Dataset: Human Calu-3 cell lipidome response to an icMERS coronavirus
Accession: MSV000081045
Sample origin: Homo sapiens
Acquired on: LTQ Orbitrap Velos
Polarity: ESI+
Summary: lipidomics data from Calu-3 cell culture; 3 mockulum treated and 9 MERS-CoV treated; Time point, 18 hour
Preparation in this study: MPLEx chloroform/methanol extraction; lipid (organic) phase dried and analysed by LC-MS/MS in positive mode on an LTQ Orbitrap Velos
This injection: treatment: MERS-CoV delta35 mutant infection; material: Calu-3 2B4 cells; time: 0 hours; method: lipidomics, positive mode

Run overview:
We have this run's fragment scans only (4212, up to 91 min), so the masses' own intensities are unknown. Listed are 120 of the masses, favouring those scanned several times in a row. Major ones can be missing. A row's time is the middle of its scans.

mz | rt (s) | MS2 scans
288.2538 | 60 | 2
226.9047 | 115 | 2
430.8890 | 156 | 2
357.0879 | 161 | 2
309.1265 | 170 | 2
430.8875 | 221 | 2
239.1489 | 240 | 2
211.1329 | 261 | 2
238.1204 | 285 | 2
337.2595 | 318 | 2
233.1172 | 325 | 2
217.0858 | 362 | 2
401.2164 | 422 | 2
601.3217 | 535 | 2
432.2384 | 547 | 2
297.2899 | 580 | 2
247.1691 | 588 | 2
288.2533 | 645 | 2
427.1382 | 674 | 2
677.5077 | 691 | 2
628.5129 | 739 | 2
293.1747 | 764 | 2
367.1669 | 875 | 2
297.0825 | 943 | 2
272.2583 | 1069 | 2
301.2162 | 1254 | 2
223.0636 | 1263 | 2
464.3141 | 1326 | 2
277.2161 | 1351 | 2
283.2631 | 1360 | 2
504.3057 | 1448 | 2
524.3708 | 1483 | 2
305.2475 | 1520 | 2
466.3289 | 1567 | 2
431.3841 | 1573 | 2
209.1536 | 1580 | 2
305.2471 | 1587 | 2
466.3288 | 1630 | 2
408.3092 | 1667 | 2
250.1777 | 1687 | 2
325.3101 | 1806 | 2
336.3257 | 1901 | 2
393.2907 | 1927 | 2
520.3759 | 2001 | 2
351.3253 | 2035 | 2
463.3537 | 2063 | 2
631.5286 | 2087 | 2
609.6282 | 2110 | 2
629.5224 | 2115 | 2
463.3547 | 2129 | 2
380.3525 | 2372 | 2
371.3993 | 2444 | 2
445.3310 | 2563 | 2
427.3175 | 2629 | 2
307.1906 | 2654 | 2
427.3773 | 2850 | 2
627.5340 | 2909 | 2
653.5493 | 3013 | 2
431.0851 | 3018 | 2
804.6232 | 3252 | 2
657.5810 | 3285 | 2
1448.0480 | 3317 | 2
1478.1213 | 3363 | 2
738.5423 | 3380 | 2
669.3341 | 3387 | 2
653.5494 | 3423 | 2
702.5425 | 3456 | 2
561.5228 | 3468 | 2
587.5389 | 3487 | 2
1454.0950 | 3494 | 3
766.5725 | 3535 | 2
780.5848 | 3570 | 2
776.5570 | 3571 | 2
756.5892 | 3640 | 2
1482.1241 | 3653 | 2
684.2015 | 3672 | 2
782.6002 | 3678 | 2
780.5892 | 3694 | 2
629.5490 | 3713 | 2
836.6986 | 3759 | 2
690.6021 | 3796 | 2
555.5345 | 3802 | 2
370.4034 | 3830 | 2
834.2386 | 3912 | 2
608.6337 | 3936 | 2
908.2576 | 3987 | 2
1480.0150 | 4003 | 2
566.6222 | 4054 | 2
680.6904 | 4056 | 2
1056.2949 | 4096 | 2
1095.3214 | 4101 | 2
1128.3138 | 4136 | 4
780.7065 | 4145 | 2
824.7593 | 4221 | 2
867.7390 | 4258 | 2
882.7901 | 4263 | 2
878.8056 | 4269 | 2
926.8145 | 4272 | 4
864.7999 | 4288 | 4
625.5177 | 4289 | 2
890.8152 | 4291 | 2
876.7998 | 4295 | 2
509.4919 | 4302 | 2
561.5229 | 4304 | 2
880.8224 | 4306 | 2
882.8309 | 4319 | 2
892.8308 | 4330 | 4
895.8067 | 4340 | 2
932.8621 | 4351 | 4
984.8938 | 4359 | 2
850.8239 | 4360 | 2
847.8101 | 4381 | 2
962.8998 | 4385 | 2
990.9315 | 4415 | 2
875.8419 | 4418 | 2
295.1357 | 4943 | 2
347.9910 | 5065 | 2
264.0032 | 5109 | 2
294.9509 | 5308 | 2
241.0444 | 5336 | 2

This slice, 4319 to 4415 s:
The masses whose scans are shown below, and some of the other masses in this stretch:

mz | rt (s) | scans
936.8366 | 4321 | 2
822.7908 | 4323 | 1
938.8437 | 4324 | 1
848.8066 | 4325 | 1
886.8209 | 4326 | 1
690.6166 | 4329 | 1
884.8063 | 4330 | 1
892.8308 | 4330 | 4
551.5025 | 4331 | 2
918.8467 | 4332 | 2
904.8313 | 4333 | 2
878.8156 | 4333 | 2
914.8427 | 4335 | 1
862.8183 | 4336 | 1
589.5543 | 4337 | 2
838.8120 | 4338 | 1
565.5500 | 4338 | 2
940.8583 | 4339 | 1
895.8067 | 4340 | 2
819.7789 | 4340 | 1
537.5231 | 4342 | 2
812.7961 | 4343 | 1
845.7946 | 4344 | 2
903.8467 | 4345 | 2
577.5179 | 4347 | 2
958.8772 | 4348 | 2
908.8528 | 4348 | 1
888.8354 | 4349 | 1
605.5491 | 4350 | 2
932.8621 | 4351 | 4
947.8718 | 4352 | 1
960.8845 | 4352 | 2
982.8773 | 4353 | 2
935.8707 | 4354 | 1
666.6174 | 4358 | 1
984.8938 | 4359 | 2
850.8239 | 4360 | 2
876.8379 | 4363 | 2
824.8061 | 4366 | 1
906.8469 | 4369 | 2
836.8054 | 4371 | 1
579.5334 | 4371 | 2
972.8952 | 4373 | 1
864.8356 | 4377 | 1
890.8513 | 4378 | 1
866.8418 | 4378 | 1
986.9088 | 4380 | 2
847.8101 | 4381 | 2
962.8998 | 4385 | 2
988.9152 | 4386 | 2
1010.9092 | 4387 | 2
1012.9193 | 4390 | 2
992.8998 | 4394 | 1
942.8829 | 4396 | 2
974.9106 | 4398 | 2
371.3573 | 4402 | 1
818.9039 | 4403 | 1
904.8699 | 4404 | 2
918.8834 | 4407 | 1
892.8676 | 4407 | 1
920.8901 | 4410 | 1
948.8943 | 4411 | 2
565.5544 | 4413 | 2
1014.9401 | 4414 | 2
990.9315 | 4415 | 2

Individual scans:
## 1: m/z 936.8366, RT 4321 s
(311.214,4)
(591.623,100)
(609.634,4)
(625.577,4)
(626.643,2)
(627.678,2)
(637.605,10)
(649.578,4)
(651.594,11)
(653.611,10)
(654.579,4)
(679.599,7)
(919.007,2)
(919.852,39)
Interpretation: Best ion formula, uncertain: C61H110NO5+. A better scan would help confirm this.

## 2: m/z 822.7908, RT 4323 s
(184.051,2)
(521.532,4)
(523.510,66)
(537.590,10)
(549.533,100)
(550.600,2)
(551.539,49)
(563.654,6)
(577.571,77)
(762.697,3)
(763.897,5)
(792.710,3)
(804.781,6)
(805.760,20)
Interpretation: Best ion formula, uncertain: C52H104NO5+.

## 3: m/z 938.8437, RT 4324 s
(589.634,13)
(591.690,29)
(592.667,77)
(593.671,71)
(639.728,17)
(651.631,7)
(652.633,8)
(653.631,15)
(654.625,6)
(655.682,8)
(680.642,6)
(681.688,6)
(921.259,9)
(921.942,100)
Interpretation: Best ion formula, uncertain: C61H110NO5+. The selected precursor is its M+2 isotope peak.

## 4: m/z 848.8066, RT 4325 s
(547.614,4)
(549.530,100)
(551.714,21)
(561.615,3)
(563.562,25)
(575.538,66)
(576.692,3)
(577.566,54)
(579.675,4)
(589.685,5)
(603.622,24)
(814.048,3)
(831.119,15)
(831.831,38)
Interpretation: Best ion formula, uncertain: C54H106NO5+.

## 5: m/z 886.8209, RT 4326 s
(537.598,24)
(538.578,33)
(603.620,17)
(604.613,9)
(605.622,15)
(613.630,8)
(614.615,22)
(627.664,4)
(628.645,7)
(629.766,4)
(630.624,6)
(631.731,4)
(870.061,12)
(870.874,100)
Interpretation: Best ion formula, uncertain: C57H108NO5+. A better scan would help confirm this.

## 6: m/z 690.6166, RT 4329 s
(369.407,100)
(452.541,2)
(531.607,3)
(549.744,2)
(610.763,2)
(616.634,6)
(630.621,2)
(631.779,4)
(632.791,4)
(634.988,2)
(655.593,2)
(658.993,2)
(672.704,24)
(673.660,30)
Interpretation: A weak lead: CE 20:4, C47H76O2, [M+NH4]+. A better scan would help confirm this. Confidence 0.69.
Fragment ions: 369.407 C25H53O+

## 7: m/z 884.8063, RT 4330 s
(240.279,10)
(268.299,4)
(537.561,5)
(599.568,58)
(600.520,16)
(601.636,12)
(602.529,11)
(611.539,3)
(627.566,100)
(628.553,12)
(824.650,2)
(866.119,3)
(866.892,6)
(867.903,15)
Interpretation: Best ion formula, uncertain: C55H107NNaO5+. This ion alone may not settle the call.

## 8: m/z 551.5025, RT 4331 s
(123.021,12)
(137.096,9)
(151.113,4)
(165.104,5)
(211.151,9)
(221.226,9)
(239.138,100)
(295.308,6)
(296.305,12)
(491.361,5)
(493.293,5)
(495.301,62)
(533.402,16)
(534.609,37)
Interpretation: The ion is C35H67O4+. A better scan would help confirm this.

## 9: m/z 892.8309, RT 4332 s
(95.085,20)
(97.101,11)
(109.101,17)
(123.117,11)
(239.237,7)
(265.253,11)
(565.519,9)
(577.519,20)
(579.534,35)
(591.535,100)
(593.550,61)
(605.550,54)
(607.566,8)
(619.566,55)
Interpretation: Lipid: TG 53:1 (C56H106O6, [M+NH4]+). Sum composition; the individual chains are not resolved.
Fragment ions: 619.566 C40H75O4+; 607.566 C39H75O4+; 605.550 C39H73O4+; 593.550 C38H73O4+; 591.535 C38H71O4+; 579.534 C37H71O4+; 577.519 C37H69O4+; 565.519 C36H69O4+; 265.253 C18H33O+; 239.237 C16H31O+; 123.117 C9H15+; 109.101 C8H13+; 97.101 C7H13+; 95.085 C7H11+

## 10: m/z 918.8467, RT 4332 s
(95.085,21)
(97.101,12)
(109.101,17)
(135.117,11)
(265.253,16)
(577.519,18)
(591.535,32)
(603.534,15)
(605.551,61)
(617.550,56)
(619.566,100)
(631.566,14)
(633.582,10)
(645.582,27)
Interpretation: Level 3: TG 55:2 | C58H108O6 | [M+NH4]+.
Fragment ions: 645.582 C42H77O4+; 633.582 C41H77O4+; 631.566 C41H75O4+; 619.566 C40H75O4+; 617.550 C40H73O4+; 605.551 C39H73O4+; 603.534 C39H71O4+; 591.535 C38H71O4+; 577.519 C37H69O4+; 265.253 C18H33O+; 135.117 C10H15+; 109.101 C8H13+; 97.101 C7H13+; 95.085 C7H11+

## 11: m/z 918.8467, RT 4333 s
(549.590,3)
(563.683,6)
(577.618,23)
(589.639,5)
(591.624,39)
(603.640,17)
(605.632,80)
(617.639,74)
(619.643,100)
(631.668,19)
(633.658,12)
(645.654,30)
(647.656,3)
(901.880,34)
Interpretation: Best ion formula, uncertain: C58H112NO6+.

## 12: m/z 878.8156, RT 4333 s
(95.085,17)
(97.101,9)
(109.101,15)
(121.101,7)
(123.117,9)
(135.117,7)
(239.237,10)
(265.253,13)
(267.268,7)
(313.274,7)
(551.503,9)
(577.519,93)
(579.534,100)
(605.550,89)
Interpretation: Lipid: TG 52:1 (C55H104O6, [M+NH4]+). Sum composition; the individual chains are not resolved.
Fragment ions: 605.550 C39H73O4+; 579.534 C37H71O4+; 577.519 C37H69O4+; 551.503 C35H67O4+; 313.274 C19H37O3+; 267.268 C18H35O+; 265.253 C18H33O+; 239.237 C16H31O+; 135.117 C10H15+; 123.117 C9H15+; 121.101 C9H13+; 109.101 C8H13+; 97.101 C7H13+; 95.085 C7H11+

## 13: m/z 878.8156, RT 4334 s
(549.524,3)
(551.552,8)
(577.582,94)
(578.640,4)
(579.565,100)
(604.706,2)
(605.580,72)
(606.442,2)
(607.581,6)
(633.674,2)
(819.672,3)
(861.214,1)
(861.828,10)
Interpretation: Best ion formula, uncertain: C55H108NO6+. A better scan would help confirm this.

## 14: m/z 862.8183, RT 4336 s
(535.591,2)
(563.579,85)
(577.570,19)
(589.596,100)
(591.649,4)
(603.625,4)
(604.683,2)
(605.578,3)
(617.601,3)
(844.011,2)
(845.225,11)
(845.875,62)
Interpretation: Best ion formula, uncertain: C55H108NO5+. A better scan would help confirm this.

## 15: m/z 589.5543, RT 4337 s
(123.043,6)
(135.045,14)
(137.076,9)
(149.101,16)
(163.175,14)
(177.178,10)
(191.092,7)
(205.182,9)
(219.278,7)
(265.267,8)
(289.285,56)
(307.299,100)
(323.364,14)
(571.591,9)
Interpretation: Best ion formula, uncertain: C39H73O3+. Confidence 0.78.
Fragment ions: 307.299 C21H39O+; 135.045 C8H7O2+

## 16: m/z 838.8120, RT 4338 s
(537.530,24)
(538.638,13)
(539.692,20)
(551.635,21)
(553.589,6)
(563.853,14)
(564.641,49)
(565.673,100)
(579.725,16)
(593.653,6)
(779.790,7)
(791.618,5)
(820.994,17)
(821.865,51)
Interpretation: Best ion formula, uncertain: C53H106NO5+. The selected precursor is its M+2 isotope peak.

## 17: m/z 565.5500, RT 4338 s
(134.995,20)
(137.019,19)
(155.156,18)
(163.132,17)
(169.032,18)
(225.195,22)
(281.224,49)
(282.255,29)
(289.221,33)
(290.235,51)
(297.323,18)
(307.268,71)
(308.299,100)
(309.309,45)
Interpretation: Small ions: 163.132 C8H19O3+. Formula: undetermined. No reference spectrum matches.

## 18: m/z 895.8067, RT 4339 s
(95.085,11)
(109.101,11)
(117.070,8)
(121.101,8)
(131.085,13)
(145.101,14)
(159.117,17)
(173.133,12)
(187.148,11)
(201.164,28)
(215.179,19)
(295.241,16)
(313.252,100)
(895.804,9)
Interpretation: Ion C59H107O5+, likely [M+H]+ of C59H106O5; structure open. Confidence 0.93. Likely class: Glycerolipids.
Fragment ions: 895.804 C59H107O5+ (precursor); 313.252 C22H33O+; 295.241 C22H31+; 215.179 C16H23+; 201.164 C15H21+; 187.148 C14H19+; 173.133 C13H17+; 159.117 C12H15+; 145.101 C11H13+; 131.085 C10H11+; 121.101 C9H13+; 117.070 C9H9+; 109.101 C8H13+; 95.085 C7H11+

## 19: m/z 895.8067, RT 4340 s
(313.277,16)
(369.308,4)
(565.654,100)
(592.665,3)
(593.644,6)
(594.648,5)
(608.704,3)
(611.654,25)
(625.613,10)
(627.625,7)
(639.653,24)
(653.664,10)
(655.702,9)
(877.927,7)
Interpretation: The ion is C59H107O5+. A better scan would help confirm this.

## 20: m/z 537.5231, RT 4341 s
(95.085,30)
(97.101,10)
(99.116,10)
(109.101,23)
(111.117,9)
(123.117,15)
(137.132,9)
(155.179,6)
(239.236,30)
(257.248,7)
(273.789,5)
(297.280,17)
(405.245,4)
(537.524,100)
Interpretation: Level 4: C35H68O3 | [M+H]+.
Fragment ions: 537.524 C35H69O3+ (precursor); 297.280 C19H37O2+; 257.248 C16H33O2+; 239.236 C16H31O+; 155.179 C11H23+; 137.132 C10H17+; 123.117 C9H15+; 111.117 C8H15+; 109.101 C8H13+; 99.116 C7H15+; 97.101 C7H13+; 95.085 C7H11+

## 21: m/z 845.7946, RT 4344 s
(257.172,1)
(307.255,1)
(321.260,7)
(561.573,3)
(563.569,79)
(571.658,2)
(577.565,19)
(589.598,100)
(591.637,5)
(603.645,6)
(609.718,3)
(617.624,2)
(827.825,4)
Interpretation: Best ion formula, uncertain: C55H105O5+. A better scan would help confirm this. Some main peaks are unassigned, so the spectrum may be mixed.

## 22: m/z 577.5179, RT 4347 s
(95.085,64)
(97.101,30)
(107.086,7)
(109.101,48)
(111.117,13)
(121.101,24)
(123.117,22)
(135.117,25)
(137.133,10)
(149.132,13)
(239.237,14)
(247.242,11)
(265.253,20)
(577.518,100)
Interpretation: The ion is C37H69O4+. Confidence 1.00. Likely class: Glycerolipids.
Fragment ions: 577.518 C37H69O4+ (precursor); 265.253 C18H33O+; 247.242 C18H31+; 239.237 C16H31O+; 149.132 C11H17+; 137.133 C10H17+; 135.117 C10H15+; 123.117 C9H15+; 121.101 C9H13+; 111.117 C8H15+; 109.101 C8H13+; 107.086 C8H11+; 97.101 C7H13+; 95.085 C7H11+

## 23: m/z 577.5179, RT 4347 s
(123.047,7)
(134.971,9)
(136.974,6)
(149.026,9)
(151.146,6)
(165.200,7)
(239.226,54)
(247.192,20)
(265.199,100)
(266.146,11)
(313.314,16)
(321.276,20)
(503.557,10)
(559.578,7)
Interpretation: Best ion formula, uncertain: C37H69O4+. A better scan would help confirm this.

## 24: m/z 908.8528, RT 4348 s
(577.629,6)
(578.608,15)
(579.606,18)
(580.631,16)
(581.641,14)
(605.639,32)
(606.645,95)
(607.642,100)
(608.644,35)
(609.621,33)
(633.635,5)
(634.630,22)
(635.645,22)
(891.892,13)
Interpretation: Best ion formula, uncertain: C57H112NO6+. The selected precursor is its M+2 isotope peak.

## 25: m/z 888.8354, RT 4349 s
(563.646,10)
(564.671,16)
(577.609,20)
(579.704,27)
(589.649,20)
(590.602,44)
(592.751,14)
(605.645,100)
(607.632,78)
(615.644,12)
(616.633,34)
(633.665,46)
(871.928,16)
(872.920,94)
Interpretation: Best ion formula, uncertain: C57H110NO5+. A better scan would help confirm this.

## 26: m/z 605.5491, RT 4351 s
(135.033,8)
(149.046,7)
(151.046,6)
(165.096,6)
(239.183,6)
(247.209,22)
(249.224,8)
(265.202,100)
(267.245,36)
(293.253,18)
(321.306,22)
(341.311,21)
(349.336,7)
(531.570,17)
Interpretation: Best ion formula, uncertain: C39H73O4+. A better scan would help confirm this.

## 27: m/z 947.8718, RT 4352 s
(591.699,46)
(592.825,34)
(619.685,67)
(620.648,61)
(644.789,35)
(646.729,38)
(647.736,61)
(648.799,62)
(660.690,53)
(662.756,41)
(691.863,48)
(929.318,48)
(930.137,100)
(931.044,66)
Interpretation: Best ion formula, uncertain: C59H115N2O6+. This ion alone may not settle the call.

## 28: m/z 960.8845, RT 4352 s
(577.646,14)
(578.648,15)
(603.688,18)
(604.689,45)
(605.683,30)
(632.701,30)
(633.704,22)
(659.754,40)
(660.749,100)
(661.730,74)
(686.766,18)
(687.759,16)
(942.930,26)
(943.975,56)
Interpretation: The ion is C61H116NO6+. The selected precursor is its M+2 isotope peak.

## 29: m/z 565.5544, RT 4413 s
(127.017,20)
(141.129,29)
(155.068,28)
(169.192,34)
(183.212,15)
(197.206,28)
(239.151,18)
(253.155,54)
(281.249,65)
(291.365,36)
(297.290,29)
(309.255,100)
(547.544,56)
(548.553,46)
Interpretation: Precursor loses H2O to 547.544. Formula: undetermined. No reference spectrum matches.

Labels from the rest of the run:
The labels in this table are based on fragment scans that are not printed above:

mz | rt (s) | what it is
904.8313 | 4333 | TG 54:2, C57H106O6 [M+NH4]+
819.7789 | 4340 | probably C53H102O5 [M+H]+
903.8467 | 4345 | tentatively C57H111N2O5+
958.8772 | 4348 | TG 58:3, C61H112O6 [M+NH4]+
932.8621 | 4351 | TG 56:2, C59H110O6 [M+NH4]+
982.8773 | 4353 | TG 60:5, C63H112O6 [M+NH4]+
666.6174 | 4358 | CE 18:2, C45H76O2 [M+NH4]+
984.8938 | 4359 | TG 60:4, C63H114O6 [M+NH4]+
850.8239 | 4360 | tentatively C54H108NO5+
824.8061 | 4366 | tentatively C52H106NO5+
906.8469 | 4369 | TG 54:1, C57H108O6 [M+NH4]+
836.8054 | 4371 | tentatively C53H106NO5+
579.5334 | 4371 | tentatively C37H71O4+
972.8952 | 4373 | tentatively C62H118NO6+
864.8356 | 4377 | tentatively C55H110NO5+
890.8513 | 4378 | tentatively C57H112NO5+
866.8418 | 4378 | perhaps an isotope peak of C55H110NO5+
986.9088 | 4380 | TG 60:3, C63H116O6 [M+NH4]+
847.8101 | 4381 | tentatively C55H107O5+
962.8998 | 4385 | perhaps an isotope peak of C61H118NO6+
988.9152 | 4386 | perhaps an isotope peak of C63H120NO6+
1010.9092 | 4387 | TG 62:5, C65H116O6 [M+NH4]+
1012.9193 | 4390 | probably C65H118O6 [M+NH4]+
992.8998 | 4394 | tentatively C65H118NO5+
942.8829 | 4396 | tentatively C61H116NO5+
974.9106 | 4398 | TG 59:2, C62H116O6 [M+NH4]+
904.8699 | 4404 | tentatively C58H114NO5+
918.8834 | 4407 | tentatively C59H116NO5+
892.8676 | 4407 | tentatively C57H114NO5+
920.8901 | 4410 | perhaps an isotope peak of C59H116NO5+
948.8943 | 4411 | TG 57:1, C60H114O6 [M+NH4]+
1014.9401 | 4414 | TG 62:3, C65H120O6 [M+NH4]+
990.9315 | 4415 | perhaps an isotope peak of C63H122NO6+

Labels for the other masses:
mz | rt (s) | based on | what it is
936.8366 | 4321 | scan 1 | tentatively C61H110NO5+
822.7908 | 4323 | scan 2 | tentatively C52H104NO5+
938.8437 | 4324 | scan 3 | perhaps an isotope peak of C61H110NO5+
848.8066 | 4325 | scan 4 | tentatively C54H106NO5+
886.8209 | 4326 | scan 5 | tentatively C57H108NO5+
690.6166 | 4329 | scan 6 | tentatively CE 20:4, C47H76O2 [M+NH4]+
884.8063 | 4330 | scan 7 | tentatively C55H107NNaO5+
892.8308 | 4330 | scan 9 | TG 53:1, C56H106O6 [M+NH4]+
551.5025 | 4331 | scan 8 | probably C35H67O4+
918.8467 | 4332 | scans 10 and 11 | TG 55:2, C58H108O6 [M+NH4]+
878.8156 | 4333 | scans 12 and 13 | TG 52:1, C55H104O6 [M+NH4]+
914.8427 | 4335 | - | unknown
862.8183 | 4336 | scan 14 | tentatively C55H108NO5+
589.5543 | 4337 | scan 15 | tentatively C39H73O3+
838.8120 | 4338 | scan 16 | perhaps an isotope peak of C53H106NO5+
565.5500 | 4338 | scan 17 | unknown
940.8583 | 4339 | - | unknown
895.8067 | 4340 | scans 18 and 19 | probably C59H106O5 [M+H]+
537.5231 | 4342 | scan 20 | probably C35H68O3 [M+H]+
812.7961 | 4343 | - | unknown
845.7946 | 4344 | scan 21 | tentatively C55H105O5+ (the spectrum may be mixed)
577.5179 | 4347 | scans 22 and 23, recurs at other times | C37H69O4+ (perhaps background, or a peak's tail)
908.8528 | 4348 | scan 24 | perhaps an isotope peak of C57H112NO6+
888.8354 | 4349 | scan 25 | tentatively C57H110NO5+
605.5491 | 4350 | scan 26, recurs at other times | tentatively C39H73O4+ (perhaps background, or a peak's tail)
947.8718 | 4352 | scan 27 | tentatively C59H115N2O6+
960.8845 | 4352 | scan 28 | perhaps an isotope peak of C61H116NO6+
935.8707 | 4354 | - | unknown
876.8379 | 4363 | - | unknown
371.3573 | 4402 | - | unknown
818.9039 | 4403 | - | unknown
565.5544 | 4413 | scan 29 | unknown